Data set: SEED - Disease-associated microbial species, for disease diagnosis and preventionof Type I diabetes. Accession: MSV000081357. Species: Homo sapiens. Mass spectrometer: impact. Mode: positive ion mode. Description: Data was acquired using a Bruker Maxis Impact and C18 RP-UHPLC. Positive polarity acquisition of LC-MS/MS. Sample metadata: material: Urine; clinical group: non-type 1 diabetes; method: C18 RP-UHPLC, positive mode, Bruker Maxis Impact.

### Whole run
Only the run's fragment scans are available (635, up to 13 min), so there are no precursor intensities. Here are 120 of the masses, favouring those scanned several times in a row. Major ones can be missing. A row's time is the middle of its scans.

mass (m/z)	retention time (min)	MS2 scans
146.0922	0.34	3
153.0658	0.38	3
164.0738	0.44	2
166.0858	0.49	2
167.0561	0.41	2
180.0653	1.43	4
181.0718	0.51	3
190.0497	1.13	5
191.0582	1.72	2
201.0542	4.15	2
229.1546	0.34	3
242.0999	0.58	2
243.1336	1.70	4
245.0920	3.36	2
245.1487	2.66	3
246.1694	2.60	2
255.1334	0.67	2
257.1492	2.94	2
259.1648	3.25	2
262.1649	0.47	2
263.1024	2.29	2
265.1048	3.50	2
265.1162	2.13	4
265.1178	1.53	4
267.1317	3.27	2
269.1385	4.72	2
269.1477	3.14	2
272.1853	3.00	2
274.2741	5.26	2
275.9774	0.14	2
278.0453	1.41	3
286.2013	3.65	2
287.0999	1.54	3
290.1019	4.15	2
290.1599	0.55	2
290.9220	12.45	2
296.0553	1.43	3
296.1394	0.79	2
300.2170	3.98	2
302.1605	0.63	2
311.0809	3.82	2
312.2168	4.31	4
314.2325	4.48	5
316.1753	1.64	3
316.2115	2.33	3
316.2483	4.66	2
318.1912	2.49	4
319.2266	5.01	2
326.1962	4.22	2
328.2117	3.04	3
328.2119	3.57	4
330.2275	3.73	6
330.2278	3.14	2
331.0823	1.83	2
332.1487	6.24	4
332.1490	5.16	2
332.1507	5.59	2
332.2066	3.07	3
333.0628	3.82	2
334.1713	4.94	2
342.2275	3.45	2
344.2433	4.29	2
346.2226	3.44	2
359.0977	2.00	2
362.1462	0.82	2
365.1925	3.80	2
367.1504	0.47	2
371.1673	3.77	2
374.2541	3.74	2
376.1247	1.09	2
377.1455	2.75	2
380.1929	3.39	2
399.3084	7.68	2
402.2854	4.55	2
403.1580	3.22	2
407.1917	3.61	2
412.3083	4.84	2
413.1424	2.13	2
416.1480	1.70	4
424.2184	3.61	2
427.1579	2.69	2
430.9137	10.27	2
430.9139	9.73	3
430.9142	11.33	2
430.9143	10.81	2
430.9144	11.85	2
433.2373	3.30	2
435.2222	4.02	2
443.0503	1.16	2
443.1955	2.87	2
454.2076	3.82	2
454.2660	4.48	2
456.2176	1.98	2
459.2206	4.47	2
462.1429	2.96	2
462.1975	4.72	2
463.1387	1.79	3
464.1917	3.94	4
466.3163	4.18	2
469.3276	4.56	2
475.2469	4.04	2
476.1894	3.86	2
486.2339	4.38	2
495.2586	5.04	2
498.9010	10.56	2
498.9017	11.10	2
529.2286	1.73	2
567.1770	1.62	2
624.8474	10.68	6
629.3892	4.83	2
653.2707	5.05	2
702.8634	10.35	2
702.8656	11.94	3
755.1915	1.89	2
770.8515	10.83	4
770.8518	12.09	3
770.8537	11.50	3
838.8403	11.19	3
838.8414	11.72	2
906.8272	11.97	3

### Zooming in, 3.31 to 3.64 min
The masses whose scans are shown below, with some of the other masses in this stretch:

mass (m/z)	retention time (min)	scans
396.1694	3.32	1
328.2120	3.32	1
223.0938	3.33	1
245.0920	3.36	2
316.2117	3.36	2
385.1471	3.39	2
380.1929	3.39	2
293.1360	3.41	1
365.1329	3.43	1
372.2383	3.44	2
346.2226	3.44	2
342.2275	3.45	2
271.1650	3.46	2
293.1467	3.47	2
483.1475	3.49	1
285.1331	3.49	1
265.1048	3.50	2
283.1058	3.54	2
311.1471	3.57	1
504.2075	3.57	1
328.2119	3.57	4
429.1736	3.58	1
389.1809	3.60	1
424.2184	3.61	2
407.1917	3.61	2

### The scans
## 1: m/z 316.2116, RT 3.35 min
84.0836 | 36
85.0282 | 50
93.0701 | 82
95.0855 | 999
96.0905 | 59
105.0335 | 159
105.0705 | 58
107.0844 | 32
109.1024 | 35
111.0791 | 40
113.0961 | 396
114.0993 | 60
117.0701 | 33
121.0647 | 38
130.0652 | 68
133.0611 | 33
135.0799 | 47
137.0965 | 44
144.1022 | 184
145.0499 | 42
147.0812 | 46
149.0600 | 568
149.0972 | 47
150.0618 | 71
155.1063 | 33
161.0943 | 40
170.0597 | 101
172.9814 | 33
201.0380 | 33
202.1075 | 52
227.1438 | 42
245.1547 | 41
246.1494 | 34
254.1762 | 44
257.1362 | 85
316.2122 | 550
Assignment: Composition C16H30NO5+; not identified further.
Annotated peaks:
- 85.0282 = C4H5O2+
- 93.0701 = C7H9+
- 95.0855 = C7H11+
- 105.0335 = C7H5O+
- 105.0705 = C8H9+
- 113.0961 = C7H13O+
- 130.0652 = C9H8N+
- 135.0799 = C9H11O+
- 137.0965 = C9H13O+
- 144.1022 = C7H14NO2+
- 145.0499 = C6H9O4+
- 147.0812 = C10H11O+
- 149.0600 = C9H9O2+
- 202.1075 = C9H16NO4+
- 227.1438 = C16H19O+
- 245.1547 = C16H21O2+
- 254.1762 = C14H24NO3+
- 316.2122 = C16H30NO5+ (precursor)

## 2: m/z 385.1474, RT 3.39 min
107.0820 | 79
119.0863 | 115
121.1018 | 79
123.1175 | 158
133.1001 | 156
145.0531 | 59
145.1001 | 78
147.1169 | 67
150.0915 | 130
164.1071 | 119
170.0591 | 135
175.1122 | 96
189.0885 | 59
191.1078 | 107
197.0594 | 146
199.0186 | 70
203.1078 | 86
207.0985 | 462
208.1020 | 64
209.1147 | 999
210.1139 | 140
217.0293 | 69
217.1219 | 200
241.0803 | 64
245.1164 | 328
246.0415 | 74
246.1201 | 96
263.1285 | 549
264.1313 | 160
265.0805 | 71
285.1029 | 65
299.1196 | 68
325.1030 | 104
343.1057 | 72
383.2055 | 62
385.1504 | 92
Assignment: Ion formula probably C16H26NaO9+.
Annotated peaks:
- 119.0863 = C9H11+
- 121.1018 = C9H13+
- 123.1175 = C9H15+
- 147.1169 = C11H15+
- 175.1122 = C12H15O+
- 189.0885 = C10H14NaO2+
- 191.1078 = C12H15O2+
- 197.0594 = C13H9O2+
- 203.1078 = C13H15O2+
- 207.0985 = C10H16NaO3+
- 209.1147 = C10H18NaO3+
- 217.1219 = C14H17O2+
- 245.1164 = C15H17O3+
- 263.1285 = C15H19O4+
- 385.1504 = C16H26NaO9+ (precursor)

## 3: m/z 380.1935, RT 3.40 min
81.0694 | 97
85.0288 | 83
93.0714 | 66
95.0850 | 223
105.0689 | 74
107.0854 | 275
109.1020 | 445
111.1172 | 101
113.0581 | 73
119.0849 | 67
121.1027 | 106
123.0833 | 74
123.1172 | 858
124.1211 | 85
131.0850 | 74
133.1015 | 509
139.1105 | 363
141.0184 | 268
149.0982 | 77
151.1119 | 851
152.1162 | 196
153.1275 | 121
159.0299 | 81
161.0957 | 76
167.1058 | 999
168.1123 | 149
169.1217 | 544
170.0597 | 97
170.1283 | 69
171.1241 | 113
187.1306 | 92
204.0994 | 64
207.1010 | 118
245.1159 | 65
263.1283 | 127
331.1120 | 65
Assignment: C16H30NO9+; most likely C16H26O9 as [M+NH4]+. No structure assigned.
Annotated peaks:
- 81.0694 = C6H9+
- 85.0288 = C4H5O2+
- 95.0850 = C7H11+
- 105.0689 = C8H9+
- 107.0854 = C8H11+
- 109.1020 = C8H13+
- 111.1172 = C8H15+
- 119.0849 = C9H11+
- 123.1172 = C9H15+
- 131.0850 = C10H11+
- 133.1015 = C10H13+
- 141.0184 = C6H5O4+
- 151.1119 = C10H15O+
- 153.1275 = C10H17O+
- 161.0957 = C11H13O+
- 167.1058 = C10H15O2+
- 169.1217 = C10H17O2+
- 170.0597 = C11H8NO+
- 207.1010 = C12H15O3+
- 245.1159 = C15H17O3+
- 263.1283 = C15H19O4+

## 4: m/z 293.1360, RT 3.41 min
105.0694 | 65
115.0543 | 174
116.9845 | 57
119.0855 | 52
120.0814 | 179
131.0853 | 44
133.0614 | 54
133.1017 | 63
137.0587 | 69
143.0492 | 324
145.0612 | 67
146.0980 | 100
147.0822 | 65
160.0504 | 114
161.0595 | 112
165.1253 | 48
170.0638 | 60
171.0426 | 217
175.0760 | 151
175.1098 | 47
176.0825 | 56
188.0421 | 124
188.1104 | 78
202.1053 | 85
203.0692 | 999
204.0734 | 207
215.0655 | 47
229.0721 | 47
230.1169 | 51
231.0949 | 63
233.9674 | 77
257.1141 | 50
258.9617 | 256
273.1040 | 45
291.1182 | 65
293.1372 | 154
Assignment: Low-mass fragments fit 133.1017 C10H13+, 120.0814 C8H10N+, 119.0855 C9H11+, 115.0543 C9H7+, 105.0694 C8H9+.

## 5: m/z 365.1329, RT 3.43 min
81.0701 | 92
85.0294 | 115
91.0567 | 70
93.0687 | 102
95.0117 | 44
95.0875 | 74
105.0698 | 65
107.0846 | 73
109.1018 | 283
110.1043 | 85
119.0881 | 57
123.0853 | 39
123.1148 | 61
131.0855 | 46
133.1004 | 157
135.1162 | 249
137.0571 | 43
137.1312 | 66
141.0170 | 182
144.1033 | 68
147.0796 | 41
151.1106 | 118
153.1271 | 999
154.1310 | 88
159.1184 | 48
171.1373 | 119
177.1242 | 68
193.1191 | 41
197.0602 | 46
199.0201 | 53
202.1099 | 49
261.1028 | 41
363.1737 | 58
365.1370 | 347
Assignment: Low-mass fragments fit 135.1162 C10H15+, 133.1004 C10H13+, 109.1018 C8H13+, 107.0846 C8H11+, 105.0698 C8H9+, 85.0294 C4H5O2+, 81.0701 C6H9+.

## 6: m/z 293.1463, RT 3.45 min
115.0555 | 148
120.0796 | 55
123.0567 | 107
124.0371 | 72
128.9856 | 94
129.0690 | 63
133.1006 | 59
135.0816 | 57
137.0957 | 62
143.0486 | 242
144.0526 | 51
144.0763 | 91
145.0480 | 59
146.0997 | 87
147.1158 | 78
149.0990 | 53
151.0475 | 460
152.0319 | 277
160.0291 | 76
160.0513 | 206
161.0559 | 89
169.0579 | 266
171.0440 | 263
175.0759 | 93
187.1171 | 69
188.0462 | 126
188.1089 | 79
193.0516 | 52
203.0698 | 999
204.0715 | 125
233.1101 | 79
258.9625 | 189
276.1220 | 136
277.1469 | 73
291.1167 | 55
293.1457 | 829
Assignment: Probably FA 8:1 amide of glutamine, C13H22N2O4, as [M+Na]+.
Annotated peaks:
- 124.0371 = C4H7NNaO2+
- 129.0690 = C10H9+
- 133.1006 = C10H13+
- 137.0957 = C9H13O+
- 143.0486 = C10H7O+
- 145.0480 = C4H10NaO4+
- 147.1158 = C11H15+
- 151.0475 = C5H8N2NaO2+
- 152.0319 = C5H7NNaO3+
- 160.0513 = C10H8O2+•
- 169.0579 = C5H10N2NaO3+
- 175.0759 = C11H11O2+
- 276.1220 = C13H19NNaO4+
- 293.1457 = C13H22N2NaO4+ (precursor)

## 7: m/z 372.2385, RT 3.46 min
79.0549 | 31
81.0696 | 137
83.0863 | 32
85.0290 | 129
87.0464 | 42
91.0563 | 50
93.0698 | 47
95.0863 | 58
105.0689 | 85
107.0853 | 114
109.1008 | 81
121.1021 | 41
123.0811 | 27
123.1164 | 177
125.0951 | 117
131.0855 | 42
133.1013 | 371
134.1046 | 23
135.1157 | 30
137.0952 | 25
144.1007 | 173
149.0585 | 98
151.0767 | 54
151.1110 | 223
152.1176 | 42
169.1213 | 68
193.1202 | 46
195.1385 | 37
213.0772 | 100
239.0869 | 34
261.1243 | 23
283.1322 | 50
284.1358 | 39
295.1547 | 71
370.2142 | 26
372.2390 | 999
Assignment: Ion formula probably C19H34NO6+.
Annotated peaks:
- 79.0549 = C6H7+
- 81.0696 = C6H9+
- 83.0863 = C6H11+
- 85.0290 = C4H5O2+
- 93.0698 = C7H9+
- 95.0863 = C7H11+
- 105.0689 = C8H9+
- 107.0853 = C8H11+
- 109.1008 = C8H13+
- 121.1021 = C9H13+
- 123.0811 = C8H11O+
- 123.1164 = C9H15+
- 125.0951 = C8H13O+
- 131.0855 = C10H11+
- 133.1013 = C10H13+
- 137.0952 = C9H13O+
- 151.1110 = C10H15O+
- 169.1213 = C10H17O2+
- 195.1385 = C12H19O2+
- 295.1547 = C16H23O5+
- 372.2390 = C19H34NO6+ (precursor)

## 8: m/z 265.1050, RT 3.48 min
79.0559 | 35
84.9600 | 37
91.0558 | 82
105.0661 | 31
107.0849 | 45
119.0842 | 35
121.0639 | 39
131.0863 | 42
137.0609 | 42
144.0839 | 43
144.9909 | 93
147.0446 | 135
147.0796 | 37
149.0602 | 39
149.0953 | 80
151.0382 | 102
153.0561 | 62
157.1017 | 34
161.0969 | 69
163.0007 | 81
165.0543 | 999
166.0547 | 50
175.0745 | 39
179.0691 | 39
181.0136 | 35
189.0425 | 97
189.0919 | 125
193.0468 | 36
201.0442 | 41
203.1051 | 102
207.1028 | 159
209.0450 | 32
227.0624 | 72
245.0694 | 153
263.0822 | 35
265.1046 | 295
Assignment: Ion formula probably C12H18NaO5+. A better scan would help confirm this.
Annotated peaks:
- 107.0849 = C8H11+
- 131.0863 = C10H11+
- 147.0446 = C9H7O2+
- 149.0953 = C10H13O+
- 151.0382 = C8H7O3+
- 161.0969 = C11H13O+
- 163.0007 = C6H4NaO4+
- 165.0543 = C9H9O3+
- 189.0919 = C12H13O2+
- 203.1051 = C11H16NaO2+
- 265.1046 = C12H18NaO5+ (precursor)

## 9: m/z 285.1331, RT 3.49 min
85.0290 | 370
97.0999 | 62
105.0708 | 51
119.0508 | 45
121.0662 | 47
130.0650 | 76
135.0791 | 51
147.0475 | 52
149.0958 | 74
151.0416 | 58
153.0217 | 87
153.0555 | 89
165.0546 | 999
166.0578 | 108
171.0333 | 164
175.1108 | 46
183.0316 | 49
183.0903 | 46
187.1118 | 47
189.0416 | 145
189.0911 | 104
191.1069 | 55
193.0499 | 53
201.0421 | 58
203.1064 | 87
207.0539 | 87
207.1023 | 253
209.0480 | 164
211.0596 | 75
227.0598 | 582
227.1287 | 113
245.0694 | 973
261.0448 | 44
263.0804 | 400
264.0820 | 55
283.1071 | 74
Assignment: Probably not a sample metabolite as such: calcium adduct ion, CaC9H24N3O3Na+.

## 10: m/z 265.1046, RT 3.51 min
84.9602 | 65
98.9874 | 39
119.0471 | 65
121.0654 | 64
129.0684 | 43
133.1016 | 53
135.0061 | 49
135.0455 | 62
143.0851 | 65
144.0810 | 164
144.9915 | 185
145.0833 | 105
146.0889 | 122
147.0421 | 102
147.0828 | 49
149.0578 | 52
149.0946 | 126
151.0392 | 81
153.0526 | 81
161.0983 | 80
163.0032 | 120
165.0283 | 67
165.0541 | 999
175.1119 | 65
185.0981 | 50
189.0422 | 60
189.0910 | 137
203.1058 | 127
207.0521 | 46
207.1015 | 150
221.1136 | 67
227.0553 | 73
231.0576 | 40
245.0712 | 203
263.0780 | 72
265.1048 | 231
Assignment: Ion formula probably C12H18NaO5+. A better scan would help confirm this.
Annotated peaks:
- 119.0471 = C6H8NaO+
- 121.0654 = C8H9O+
- 133.1016 = C10H13+
- 135.0061 = C5H4NaO3+
- 143.0851 = C11H11+
- 147.0421 = C7H8NaO2+
- 149.0578 = C7H10NaO2+
- 149.0946 = C8H14NaO+
- 151.0392 = C8H7O3+
- 153.0526 = C6H10NaO3+
- 165.0541 = C9H9O3+
- 189.0910 = C12H13O2+
- 207.1015 = C12H15O3+
- 221.1136 = C11H18NaO3+
- 265.1048 = C12H18NaO5+ (precursor)

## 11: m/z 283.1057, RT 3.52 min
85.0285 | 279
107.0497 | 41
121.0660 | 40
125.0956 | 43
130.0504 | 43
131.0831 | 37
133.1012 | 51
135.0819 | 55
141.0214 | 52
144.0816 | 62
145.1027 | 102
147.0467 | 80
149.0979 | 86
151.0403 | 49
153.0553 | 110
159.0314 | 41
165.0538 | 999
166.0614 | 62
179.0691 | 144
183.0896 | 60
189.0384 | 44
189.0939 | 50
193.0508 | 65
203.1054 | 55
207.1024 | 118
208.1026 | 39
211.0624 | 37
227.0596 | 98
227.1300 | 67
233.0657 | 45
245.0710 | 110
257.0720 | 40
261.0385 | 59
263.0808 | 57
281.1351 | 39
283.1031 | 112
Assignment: Low-mass fragments fit 153.0553 C8H9O3+, 144.0816 C10H10N+, 133.1012 C10H13+, 85.0285 C4H5O2+.

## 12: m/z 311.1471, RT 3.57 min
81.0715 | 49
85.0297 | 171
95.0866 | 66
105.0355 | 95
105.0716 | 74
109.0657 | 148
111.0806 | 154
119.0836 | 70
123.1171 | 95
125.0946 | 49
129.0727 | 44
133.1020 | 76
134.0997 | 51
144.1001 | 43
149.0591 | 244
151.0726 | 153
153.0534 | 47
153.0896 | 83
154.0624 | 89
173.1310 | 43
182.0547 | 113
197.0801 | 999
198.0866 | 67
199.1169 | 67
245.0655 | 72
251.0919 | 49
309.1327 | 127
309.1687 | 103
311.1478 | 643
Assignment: Ion formula probably C16H23O6+. A better scan would help confirm this.
Annotated peaks:
- 109.0657 = C7H9O+
- 111.0806 = C7H11O+
- 123.1171 = C9H15+
- 133.1020 = C10H13+
- 149.0591 = C9H9O2+
- 197.0801 = C10H13O4+
- 251.0919 = C13H15O5+
- 311.1478 = C16H23O6+ (precursor)
Chance of each structure for C16H22O6 [M+H]+:
- CC1=C(C(=O)O)OC2OC3(C)CCC4C(C)CCC1C24OO3 15%
- CC1CCC2C(C3CO3)C(=O)OC3OC4(C)CCC1C32OO4 7%
- other 78%

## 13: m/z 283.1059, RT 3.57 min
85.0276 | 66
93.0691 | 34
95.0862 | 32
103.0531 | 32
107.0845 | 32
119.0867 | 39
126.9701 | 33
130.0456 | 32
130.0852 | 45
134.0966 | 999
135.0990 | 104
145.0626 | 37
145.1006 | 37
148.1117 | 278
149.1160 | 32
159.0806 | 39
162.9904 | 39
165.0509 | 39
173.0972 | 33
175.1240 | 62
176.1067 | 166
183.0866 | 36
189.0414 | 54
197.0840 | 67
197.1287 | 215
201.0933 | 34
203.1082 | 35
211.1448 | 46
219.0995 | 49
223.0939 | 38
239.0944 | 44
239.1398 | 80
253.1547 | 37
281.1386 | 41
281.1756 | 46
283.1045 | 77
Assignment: Low-mass fragments fit 148.1117 C10H14N+, 134.0966 C9H12N+, 85.0276 C4H5O2+. Tentative formulas, best first: C16H15N2O3+ 0.10.

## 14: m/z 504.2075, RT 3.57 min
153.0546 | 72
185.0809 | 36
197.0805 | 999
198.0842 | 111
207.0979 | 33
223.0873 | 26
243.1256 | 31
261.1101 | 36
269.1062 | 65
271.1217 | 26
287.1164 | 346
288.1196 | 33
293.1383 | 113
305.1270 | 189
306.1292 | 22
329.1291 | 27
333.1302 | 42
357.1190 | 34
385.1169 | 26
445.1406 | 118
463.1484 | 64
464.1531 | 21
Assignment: Ion formula probably C22H34NO12+.
Annotated peaks:
- 153.0546 = C8H9O3+
- 197.0805 = C10H13O4+
- 293.1383 = C16H21O5+
- 305.1270 = C16H19NO5+•

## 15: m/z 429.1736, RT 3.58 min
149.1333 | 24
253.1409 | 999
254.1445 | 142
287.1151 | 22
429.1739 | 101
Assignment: Composition C18H30NaO10+; not identified further.
Annotated peaks:
- 253.1409 = C12H22NaO4+
- 429.1739 = C18H30NaO10+ (precursor)

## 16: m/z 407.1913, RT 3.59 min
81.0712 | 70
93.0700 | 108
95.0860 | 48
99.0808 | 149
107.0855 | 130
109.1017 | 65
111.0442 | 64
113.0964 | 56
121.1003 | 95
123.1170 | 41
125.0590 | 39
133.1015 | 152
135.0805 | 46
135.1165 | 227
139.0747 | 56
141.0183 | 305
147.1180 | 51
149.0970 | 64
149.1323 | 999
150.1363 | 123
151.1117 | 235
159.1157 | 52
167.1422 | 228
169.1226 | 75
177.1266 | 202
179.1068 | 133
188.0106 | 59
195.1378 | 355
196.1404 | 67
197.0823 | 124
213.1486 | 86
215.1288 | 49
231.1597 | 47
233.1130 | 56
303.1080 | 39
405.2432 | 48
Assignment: C18H31O10+; most likely C18H30O10 as [M+H]+. No structure assigned.
Annotated peaks:
- 93.0700 = C7H9+
- 95.0860 = C7H11+
- 99.0808 = C6H11O+
- 107.0855 = C8H11+
- 109.1017 = C8H13+
- 111.0442 = C6H7O2+
- 113.0964 = C7H13O+
- 121.1003 = C9H13+
- 123.1170 = C9H15+
- 133.1015 = C10H13+
- 135.0805 = C9H11O+
- 135.1165 = C10H15+
- 139.0747 = C8H11O2+
- 141.0183 = C6H5O4+
- 149.0970 = C10H13O+
- 149.1323 = C11H17+
- 151.1117 = C10H15O+
- 167.1422 = C11H19O+
- 169.1226 = C10H17O2+
- 177.1266 = C12H17O+
- 179.1068 = C11H15O2+
- 195.1378 = C12H19O2+
- 213.1486 = C12H21O3+
- 215.1288 = C11H19O4+
- 231.1597 = C12H23O4+

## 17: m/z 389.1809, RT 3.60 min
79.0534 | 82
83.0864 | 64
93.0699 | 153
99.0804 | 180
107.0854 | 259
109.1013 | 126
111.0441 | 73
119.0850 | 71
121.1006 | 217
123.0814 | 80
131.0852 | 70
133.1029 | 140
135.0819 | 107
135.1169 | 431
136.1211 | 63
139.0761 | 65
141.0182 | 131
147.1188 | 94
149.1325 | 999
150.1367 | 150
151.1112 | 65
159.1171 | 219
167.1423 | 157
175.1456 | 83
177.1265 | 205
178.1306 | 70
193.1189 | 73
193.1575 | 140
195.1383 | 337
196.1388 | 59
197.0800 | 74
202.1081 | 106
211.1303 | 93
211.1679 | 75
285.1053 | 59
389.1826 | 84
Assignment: Comes out with scan 16, and together they fit one molecule, C18H30O10, as [M+H]+ there and [M+H-H2O]+ here. That would make the ion C18H29O9+.
Annotated peaks:
- 79.0534 = C6H7+
- 83.0864 = C6H11+
- 93.0699 = C7H9+
- 99.0804 = C6H11O+
- 107.0854 = C8H11+
- 109.1013 = C8H13+
- 111.0441 = C6H7O2+
- 119.0850 = C9H11+
- 121.1006 = C9H13+
- 123.0814 = C8H11O+
- 131.0852 = C10H11+
- 135.1169 = C10H15+
- 139.0761 = C8H11O2+
- 141.0182 = C6H5O4+
- 149.1325 = C11H17+
- 151.1112 = C10H15O+
- 159.1171 = C12H15+
- 167.1423 = C11H19O+
- 177.1265 = C12H17O+
- 193.1575 = C13H21O+
- 195.1383 = C12H19O2+
- 197.0800 = C10H13O4+
- 211.1679 = C13H23O2+
- 389.1826 = C18H29O9+ (precursor)

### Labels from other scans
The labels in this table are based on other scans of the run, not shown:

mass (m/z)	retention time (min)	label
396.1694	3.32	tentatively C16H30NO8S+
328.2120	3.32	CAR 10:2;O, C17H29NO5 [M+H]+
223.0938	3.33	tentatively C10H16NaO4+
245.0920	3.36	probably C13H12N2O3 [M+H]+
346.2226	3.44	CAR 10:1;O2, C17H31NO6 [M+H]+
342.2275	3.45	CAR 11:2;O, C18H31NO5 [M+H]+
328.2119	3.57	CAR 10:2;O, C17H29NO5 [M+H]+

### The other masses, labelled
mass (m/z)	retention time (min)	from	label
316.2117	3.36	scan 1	C16H30NO5+
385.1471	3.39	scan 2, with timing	probably [M+Na]+ of the molecule that gives 380.1929 (C16H26O9)
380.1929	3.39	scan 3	probably C16H26O9 [M+NH4]+
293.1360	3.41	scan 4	unknown
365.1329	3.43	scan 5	unknown
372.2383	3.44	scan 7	tentatively C19H34NO6+
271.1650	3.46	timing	probably [M+H]+ of the molecule that gives 293.1467 (likely FA 8:1 amide of glutamine)
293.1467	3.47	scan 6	likely FA 8:1 amide of glutamine, C13H22N2O4 [M+Na]+
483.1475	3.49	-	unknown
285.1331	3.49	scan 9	probably a calcium adduct ion
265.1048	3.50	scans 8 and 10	tentatively C12H18NaO5+
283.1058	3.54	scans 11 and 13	unknown
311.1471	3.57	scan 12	tentatively C16H23O6+
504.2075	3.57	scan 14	tentatively C22H34NO12+
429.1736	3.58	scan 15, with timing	probably [M+Na]+ of the molecule that gives 407.1917 (C18H30O10)
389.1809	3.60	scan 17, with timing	probably [M+H-H2O]+ of the molecule that gives 407.1917 (C18H30O10)
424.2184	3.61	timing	probably [M+NH4]+ of the molecule that gives 407.1917 (C18H30O10)
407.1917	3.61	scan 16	probably C18H30O10 [M+H]+

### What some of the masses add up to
- At 3.39 min, 2 masses probably come from one molecule, C16H26O9: 380.1929 [M+NH4]+ and 385.1471 [M+Na]+.
- At 3.47 min, 2 masses probably come from one molecule, likely FA 8:1 amide of glutamine (C13H22N2O4): 293.1467 [M+Na]+ and 271.1650 [M+H]+.
- At 3.61 min, 4 masses probably come from one molecule, C18H30O10: 407.1917 [M+H]+, 429.1736 [M+Na]+, 424.2184 [M+NH4]+ and 389.1809 [M+H-H2O]+.